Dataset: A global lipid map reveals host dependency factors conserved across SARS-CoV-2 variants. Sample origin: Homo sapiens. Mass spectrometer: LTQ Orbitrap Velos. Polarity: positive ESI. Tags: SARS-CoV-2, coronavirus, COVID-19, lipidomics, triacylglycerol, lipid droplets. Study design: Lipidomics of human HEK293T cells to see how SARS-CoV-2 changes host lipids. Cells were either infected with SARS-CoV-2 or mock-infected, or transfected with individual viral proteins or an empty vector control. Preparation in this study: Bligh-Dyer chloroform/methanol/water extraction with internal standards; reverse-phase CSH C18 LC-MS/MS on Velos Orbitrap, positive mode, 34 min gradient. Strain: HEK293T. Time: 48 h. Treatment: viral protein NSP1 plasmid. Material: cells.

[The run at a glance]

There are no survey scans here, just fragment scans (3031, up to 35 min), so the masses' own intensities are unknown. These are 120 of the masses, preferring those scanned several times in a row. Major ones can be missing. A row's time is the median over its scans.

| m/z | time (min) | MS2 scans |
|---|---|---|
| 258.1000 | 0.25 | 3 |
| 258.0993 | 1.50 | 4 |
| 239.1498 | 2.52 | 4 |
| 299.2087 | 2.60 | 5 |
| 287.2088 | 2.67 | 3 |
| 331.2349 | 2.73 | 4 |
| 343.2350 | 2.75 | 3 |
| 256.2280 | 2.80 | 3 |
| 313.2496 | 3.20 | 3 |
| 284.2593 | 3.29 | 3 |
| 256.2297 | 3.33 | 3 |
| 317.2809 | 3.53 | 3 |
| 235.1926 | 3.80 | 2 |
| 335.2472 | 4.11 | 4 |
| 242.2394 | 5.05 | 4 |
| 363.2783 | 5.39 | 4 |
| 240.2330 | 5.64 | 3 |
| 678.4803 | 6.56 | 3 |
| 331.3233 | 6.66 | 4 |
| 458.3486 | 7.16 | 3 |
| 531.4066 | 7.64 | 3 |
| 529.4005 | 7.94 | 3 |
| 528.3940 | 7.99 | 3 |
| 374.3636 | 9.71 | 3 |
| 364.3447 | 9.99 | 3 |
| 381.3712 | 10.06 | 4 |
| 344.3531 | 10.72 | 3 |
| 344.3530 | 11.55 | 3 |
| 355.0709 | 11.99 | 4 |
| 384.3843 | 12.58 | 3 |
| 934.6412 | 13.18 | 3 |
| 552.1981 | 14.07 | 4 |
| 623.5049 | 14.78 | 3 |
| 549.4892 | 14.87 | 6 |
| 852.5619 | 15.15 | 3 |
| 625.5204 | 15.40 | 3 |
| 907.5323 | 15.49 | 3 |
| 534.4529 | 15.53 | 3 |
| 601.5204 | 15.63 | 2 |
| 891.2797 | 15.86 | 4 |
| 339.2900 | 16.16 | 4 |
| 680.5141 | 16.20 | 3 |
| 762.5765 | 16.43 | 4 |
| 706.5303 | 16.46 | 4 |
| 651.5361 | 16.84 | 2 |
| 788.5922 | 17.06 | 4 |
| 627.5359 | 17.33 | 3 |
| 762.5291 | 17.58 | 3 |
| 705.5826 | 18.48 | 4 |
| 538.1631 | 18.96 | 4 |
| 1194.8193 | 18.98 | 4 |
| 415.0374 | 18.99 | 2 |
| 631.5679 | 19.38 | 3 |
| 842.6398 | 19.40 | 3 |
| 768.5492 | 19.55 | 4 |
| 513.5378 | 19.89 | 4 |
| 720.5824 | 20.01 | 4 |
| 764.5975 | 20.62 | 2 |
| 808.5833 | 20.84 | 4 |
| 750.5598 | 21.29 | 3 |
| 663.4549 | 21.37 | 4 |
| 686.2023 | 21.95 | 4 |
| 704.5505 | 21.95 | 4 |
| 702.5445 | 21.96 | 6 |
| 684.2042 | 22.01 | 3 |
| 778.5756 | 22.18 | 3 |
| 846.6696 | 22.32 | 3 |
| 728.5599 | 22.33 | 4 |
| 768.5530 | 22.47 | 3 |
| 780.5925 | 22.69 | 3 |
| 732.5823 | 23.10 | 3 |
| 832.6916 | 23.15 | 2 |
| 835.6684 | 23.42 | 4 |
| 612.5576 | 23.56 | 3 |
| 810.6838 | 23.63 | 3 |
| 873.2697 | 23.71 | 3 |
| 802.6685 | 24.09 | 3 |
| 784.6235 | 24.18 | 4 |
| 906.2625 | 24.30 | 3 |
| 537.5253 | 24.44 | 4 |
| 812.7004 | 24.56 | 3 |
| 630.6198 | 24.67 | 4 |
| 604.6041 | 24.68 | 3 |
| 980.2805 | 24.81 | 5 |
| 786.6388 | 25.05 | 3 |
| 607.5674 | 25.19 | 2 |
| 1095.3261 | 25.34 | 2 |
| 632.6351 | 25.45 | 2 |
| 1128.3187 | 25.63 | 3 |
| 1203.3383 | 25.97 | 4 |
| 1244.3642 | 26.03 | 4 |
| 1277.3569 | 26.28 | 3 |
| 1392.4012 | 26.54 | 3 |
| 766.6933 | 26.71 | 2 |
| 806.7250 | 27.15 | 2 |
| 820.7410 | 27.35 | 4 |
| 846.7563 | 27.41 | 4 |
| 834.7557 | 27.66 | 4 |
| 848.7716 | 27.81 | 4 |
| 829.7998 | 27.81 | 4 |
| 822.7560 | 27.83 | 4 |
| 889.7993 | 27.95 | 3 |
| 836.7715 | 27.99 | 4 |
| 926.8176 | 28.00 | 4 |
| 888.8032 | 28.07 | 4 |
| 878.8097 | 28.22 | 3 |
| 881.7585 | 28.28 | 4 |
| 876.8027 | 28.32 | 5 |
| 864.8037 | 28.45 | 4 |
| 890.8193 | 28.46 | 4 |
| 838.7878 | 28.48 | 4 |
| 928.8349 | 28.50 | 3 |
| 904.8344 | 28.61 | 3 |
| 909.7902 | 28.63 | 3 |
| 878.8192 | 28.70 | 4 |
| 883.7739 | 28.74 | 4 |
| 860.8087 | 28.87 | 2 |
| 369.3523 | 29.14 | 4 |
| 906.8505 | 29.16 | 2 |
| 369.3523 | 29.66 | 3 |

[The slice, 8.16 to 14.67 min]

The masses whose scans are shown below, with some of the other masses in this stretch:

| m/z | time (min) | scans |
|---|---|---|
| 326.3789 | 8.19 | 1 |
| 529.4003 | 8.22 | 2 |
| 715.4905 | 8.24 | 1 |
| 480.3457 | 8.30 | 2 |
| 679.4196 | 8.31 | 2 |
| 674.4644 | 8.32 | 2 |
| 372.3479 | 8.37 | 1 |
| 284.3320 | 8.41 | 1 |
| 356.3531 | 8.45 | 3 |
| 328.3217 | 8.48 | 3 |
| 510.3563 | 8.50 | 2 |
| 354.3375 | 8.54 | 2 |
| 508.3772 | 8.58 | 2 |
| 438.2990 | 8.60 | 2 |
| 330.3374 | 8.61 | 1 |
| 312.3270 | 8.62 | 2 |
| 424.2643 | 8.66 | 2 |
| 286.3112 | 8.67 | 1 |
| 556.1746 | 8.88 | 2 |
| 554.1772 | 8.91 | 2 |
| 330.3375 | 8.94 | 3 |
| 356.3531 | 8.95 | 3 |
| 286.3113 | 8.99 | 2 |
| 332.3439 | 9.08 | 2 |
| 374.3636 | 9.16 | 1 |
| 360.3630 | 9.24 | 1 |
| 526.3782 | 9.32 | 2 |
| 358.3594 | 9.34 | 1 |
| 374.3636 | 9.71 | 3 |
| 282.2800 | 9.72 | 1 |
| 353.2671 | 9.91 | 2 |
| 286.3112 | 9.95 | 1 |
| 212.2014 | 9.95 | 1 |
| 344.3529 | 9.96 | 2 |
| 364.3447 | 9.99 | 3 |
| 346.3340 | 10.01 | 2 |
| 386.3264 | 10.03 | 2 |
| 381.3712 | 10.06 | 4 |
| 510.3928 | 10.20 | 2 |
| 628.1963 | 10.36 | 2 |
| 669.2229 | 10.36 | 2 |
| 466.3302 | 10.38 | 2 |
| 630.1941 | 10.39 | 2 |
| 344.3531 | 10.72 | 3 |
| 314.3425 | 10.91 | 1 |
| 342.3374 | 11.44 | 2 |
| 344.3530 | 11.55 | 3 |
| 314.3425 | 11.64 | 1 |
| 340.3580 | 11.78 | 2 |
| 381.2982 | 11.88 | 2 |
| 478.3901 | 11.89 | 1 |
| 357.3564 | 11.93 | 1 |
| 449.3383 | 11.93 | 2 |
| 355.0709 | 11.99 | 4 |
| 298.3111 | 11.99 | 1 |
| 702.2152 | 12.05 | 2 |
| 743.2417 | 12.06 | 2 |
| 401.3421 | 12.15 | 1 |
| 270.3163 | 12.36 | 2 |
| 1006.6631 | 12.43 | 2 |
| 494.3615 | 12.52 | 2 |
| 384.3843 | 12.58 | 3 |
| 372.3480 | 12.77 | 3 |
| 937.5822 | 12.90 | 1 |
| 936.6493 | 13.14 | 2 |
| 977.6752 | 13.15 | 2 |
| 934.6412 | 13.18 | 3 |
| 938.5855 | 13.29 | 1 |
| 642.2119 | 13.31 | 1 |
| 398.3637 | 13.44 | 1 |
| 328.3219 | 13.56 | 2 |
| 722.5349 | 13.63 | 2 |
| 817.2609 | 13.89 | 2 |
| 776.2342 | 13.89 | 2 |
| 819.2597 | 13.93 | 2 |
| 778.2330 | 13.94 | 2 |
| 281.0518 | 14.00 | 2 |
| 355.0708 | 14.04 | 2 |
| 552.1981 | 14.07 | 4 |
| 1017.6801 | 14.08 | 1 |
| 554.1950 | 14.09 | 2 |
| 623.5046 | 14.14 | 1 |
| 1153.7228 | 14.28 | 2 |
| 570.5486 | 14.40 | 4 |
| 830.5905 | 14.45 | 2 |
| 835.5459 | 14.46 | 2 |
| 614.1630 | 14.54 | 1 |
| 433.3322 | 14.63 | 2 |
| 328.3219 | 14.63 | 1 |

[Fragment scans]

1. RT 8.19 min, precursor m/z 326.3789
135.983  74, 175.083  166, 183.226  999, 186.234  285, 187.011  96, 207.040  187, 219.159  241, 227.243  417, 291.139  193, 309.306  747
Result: Ion formula probably C22H48N+. Some main peaks are unassigned, so the spectrum may be mixed.

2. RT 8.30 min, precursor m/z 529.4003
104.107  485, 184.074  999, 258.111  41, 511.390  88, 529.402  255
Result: Ranked ion formulas (unconfirmed): C32H53N2O4+ 0.89. Top candidate: [M+H]+ of C32H52N2O4. If C32H53N2O4+: fragments: 511.390 C32H51N2O3+, 104.107 C5H14NO+.

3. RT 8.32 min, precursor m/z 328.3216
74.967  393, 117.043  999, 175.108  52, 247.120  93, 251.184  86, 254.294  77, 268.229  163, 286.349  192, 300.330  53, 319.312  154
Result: Composition C20H42NO2+; not identified further. Some main peaks are unassigned, so the spectrum may be mixed.

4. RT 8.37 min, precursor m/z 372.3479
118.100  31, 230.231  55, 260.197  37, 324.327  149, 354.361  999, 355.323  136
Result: Ion formula probably C22H46NO3+. Some main peaks are unassigned, so the spectrum may be mixed.

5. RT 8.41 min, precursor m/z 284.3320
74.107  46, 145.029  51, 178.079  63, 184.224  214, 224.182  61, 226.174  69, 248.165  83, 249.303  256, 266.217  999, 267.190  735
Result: Ion formula probably C19H42N+. A better scan would help confirm this. Some main peaks are unassigned, so the spectrum may be mixed.

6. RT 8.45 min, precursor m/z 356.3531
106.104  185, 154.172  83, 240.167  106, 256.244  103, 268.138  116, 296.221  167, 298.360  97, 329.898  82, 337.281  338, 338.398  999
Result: Ion formula probably C22H46NO2+. Some main peaks are unassigned, so the spectrum may be mixed.

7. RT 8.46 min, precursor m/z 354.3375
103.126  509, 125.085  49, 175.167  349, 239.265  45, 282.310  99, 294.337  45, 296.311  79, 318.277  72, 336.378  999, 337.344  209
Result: Ion formula probably C22H44NO2+. A better scan would help confirm this. Some main peaks are unassigned, so the spectrum may be mixed.

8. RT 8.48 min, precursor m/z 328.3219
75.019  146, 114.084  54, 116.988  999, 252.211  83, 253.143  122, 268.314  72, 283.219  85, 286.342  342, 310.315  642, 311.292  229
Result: Composition C20H42NO2+; not identified further. Some main peaks are unassigned, so the spectrum may be mixed.

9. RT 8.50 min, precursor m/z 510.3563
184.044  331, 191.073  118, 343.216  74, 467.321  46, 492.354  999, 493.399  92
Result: Ion formula probably C25H53NO7P+. Some main peaks are unassigned, so the spectrum may be mixed.

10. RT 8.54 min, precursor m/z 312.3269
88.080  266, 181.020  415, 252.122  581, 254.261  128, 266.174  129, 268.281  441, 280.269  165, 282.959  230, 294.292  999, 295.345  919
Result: Ion formula probably C20H42NO+. Some main peaks are unassigned, so the spectrum may be mixed.

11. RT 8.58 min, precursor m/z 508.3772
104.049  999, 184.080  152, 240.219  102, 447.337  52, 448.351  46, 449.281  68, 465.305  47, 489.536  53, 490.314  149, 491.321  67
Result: Ion formula probably C26H55NO6P+.
Fragment ions: m/z 104.049 C7H6N+

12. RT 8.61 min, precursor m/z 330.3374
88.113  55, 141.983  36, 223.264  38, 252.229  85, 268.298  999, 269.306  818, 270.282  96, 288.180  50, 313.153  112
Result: Composition C20H44NO2+; not identified further.

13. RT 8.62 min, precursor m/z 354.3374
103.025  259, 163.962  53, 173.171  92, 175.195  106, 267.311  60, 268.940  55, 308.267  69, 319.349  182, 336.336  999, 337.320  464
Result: Ion formula probably C22H44NO2+. Some main peaks are unassigned, so the spectrum may be mixed.

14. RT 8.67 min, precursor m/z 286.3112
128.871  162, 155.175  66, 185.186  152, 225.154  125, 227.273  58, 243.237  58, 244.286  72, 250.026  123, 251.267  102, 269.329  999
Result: Ion formula probably C18H40NO+. A better scan would help confirm this. Some main peaks are unassigned, so the spectrum may be mixed.

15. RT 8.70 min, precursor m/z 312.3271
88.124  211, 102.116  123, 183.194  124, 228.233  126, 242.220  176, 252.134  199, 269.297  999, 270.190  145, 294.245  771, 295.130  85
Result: Ion formula probably C20H42NO+. A better scan would help confirm this. Some main peaks are unassigned, so the spectrum may be mixed.

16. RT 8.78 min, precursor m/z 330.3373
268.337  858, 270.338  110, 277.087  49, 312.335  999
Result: Composition C20H44NO2+; not identified further. Some main peaks are unassigned, so the spectrum may be mixed.

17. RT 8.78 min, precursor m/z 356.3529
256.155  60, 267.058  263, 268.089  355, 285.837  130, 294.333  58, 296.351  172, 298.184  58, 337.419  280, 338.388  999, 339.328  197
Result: Ion formula probably C22H46NO2+. Some main peaks are unassigned, so the spectrum may be mixed.

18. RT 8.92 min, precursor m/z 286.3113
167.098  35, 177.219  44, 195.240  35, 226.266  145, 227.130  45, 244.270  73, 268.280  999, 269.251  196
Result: Ion formula probably C18H40NO+. A better scan would help confirm this. Some main peaks are unassigned, so the spectrum may be mixed.

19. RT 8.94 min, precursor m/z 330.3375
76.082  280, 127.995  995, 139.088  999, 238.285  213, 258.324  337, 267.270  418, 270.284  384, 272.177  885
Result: Composition C20H44NO2+; not identified further. Some main peaks are unassigned, so the spectrum may be mixed.

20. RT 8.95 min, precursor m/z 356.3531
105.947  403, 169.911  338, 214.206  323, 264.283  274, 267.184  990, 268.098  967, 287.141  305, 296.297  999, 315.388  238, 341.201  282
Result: Ion formula probably C22H46NO2+. Some main peaks are unassigned, so the spectrum may be mixed.

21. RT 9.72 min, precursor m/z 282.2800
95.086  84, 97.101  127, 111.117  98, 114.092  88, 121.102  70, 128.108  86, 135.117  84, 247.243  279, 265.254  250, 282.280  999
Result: A weak lead: FA 18:1 amide, C18H35NO, [M+H]+.
Fragment ions: m/z 282.280 C18H36NO+ (precursor); m/z 265.254 C18H33O+; m/z 247.243 C18H31+; m/z 135.117 C10H15+; m/z 128.108 C7H14NO+; m/z 121.102 C9H13+; m/z 114.092 C6H12NO+; m/z 111.117 C8H15+; m/z 97.101 C7H13+; m/z 95.086 C7H11+

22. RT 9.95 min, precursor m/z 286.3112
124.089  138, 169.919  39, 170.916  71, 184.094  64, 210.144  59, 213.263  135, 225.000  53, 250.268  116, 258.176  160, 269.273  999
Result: Ion formula probably C18H40NO+.

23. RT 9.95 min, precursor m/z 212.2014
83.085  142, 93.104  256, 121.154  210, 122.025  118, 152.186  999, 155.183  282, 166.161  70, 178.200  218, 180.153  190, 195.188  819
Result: Ion formula probably C13H26NO+. Some main peaks are unassigned, so the spectrum may be mixed.

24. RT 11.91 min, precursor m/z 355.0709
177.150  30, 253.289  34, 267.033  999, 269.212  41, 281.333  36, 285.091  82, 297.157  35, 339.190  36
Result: Reads as siloxane background ion. A better scan would help confirm this.

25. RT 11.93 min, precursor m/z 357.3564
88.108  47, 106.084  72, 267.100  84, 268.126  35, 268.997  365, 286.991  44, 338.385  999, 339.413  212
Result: Ion formula probably C22H46NO2+. What was isolated is the M+1 isotope of that ion.

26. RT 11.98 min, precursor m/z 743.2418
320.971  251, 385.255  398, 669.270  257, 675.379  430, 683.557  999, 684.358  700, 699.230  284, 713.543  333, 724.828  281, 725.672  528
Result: Ion formula probably C33H43O19+. A better scan would help confirm this. Some main peaks are unassigned, so the spectrum may be mixed.

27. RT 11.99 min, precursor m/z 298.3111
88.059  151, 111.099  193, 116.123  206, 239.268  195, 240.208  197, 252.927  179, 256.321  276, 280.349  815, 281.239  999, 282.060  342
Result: Ion formula probably C19H40NO+. Some main peaks are unassigned, so the spectrum may be mixed.

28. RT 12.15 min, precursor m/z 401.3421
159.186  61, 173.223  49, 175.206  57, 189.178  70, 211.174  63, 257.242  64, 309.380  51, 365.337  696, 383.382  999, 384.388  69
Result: Ion formula probably C27H45O2+. A better scan would help confirm this. Some main peaks are unassigned, so the spectrum may be mixed.

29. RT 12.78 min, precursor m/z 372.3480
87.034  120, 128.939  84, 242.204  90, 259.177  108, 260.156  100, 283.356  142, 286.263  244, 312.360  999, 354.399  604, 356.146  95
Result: Ion formula probably C22H46NO3+.

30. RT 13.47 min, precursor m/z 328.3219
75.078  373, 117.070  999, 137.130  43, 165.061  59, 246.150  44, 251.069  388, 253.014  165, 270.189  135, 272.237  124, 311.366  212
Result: Composition C20H42NO2+; not identified further. Some main peaks are unassigned, so the spectrum may be mixed.

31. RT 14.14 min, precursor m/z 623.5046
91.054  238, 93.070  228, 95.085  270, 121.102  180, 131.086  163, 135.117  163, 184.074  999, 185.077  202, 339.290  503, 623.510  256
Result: Ranked ion formulas (unconfirmed): C41H67O4+ 0.87. If C41H67O4+: fragment formulas: 339.290 C21H39O3+, 135.117 C10H15+, 131.086 C10H11+, 121.102 C9H13+, 95.085 C7H11+, 93.070 C7H9+, 91.054 C7H7+.

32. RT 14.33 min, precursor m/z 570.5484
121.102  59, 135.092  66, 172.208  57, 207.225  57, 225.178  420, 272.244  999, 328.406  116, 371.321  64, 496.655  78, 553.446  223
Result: Low-mass fragments fit 135.092 C8H11N2+, 121.102 C9H13+.

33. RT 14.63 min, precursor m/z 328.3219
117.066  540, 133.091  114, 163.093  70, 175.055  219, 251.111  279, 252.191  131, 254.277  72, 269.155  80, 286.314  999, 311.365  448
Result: Ion formula probably C20H42NO2+. Some main peaks are unassigned, so the spectrum may be mixed.

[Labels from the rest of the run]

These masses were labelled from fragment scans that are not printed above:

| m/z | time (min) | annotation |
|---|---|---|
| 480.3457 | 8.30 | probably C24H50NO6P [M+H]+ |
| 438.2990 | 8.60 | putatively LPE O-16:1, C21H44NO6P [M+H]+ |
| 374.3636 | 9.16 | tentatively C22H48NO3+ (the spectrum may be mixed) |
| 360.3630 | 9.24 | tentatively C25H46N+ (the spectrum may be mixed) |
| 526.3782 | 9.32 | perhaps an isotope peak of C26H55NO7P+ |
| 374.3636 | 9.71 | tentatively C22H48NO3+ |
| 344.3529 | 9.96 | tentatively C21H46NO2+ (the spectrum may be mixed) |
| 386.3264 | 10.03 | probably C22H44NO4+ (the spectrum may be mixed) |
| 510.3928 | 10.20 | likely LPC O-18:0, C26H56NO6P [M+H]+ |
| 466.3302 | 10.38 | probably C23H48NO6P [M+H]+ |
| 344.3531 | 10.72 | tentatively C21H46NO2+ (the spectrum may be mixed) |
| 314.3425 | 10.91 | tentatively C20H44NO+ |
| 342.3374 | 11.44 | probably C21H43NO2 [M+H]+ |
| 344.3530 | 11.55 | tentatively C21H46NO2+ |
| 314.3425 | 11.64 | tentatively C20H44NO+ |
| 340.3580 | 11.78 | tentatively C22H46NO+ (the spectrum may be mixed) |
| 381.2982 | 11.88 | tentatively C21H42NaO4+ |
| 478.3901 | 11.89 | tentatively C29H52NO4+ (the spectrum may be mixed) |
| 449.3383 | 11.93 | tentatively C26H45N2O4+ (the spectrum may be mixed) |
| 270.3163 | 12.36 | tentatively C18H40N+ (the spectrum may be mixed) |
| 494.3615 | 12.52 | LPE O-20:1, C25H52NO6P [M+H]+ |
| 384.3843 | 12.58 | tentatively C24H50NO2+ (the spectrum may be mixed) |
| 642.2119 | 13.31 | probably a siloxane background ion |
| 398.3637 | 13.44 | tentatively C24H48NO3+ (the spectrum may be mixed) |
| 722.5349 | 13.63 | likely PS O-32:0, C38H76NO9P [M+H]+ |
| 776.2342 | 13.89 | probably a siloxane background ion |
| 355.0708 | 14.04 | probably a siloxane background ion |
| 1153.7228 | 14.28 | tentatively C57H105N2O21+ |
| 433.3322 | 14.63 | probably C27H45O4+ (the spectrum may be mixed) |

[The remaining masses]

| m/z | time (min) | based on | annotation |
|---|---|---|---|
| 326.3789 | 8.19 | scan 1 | tentatively C22H48N+ (the spectrum may be mixed) |
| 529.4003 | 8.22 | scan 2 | unknown |
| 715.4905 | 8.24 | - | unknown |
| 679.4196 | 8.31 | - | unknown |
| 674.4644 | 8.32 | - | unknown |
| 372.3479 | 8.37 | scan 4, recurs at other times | tentatively C22H46NO3+ (the spectrum may be mixed) (perhaps background, or a peak's tail) |
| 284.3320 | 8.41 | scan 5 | tentatively C19H42N+ (the spectrum may be mixed) |
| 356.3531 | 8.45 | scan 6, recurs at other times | tentatively C22H46NO2+ (the spectrum may be mixed) (perhaps background, or a peak's tail) |
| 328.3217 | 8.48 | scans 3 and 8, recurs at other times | probably C20H42NO2+ (the spectrum may be mixed) (perhaps background, or a peak's tail) |
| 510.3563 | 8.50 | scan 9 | tentatively C25H53NO7P+ (the spectrum may be mixed) |
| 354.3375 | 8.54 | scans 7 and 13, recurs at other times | tentatively C22H44NO2+ (the spectrum may be mixed) (perhaps background, or a peak's tail) |
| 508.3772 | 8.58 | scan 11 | tentatively C26H55NO6P+ |
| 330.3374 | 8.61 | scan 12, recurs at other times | probably C20H44NO2+ (perhaps background, or a peak's tail) |
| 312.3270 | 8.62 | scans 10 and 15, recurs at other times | tentatively C20H42NO+ (the spectrum may be mixed) (perhaps background, or a peak's tail) |
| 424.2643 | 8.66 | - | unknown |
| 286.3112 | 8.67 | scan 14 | tentatively C18H40NO+ (the spectrum may be mixed) |
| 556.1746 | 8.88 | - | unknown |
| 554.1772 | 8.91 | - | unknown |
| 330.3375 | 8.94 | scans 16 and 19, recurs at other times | probably C20H44NO2+ (the spectrum may be mixed) (perhaps background, or a peak's tail) |
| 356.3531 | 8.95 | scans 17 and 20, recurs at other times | tentatively C22H46NO2+ (the spectrum may be mixed) (perhaps background, or a peak's tail) |
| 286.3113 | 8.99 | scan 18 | tentatively C18H40NO+ (the spectrum may be mixed) |
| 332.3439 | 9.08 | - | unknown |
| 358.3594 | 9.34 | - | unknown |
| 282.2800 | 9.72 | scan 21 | tentatively FA 18:1 amide, C18H35NO [M+H]+, usually a lab contaminant |
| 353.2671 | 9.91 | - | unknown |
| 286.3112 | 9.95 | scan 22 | tentatively C18H40NO+ |
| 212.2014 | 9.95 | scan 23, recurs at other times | tentatively C13H26NO+ (the spectrum may be mixed) (perhaps background, or a peak's tail) |
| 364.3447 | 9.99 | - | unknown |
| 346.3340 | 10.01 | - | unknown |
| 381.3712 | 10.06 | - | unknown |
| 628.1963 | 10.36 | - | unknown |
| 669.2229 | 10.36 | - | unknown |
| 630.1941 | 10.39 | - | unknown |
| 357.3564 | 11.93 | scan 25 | perhaps an isotope peak of C22H46NO2+ |
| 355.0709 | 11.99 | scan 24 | probably a siloxane background ion |
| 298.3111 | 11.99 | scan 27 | tentatively C19H40NO+ (the spectrum may be mixed) |
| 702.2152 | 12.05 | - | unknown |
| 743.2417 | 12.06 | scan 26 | tentatively C33H43O19+ (the spectrum may be mixed) |
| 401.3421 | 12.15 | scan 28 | tentatively C27H45O2+ (the spectrum may be mixed) |
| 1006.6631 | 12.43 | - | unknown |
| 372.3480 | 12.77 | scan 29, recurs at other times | tentatively C22H46NO3+ (perhaps background, or a peak's tail) |
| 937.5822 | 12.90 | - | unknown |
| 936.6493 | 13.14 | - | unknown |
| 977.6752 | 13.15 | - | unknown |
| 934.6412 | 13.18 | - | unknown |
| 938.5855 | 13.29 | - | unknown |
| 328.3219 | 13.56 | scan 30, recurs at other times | probably C20H42NO2+ (the spectrum may be mixed) (perhaps background, or a peak's tail) |
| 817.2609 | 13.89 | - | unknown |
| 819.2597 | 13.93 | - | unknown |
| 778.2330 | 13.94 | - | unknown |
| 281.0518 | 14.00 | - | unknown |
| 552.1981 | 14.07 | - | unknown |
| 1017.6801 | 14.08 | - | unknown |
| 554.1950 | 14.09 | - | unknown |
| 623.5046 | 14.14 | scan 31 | unknown |
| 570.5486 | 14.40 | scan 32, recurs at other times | unknown (perhaps background, or a peak's tail) |
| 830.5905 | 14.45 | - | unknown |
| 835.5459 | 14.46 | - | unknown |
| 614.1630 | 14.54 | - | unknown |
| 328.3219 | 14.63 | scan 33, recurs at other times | tentatively C20H42NO2+ (the spectrum may be mixed) (perhaps background, or a peak's tail) |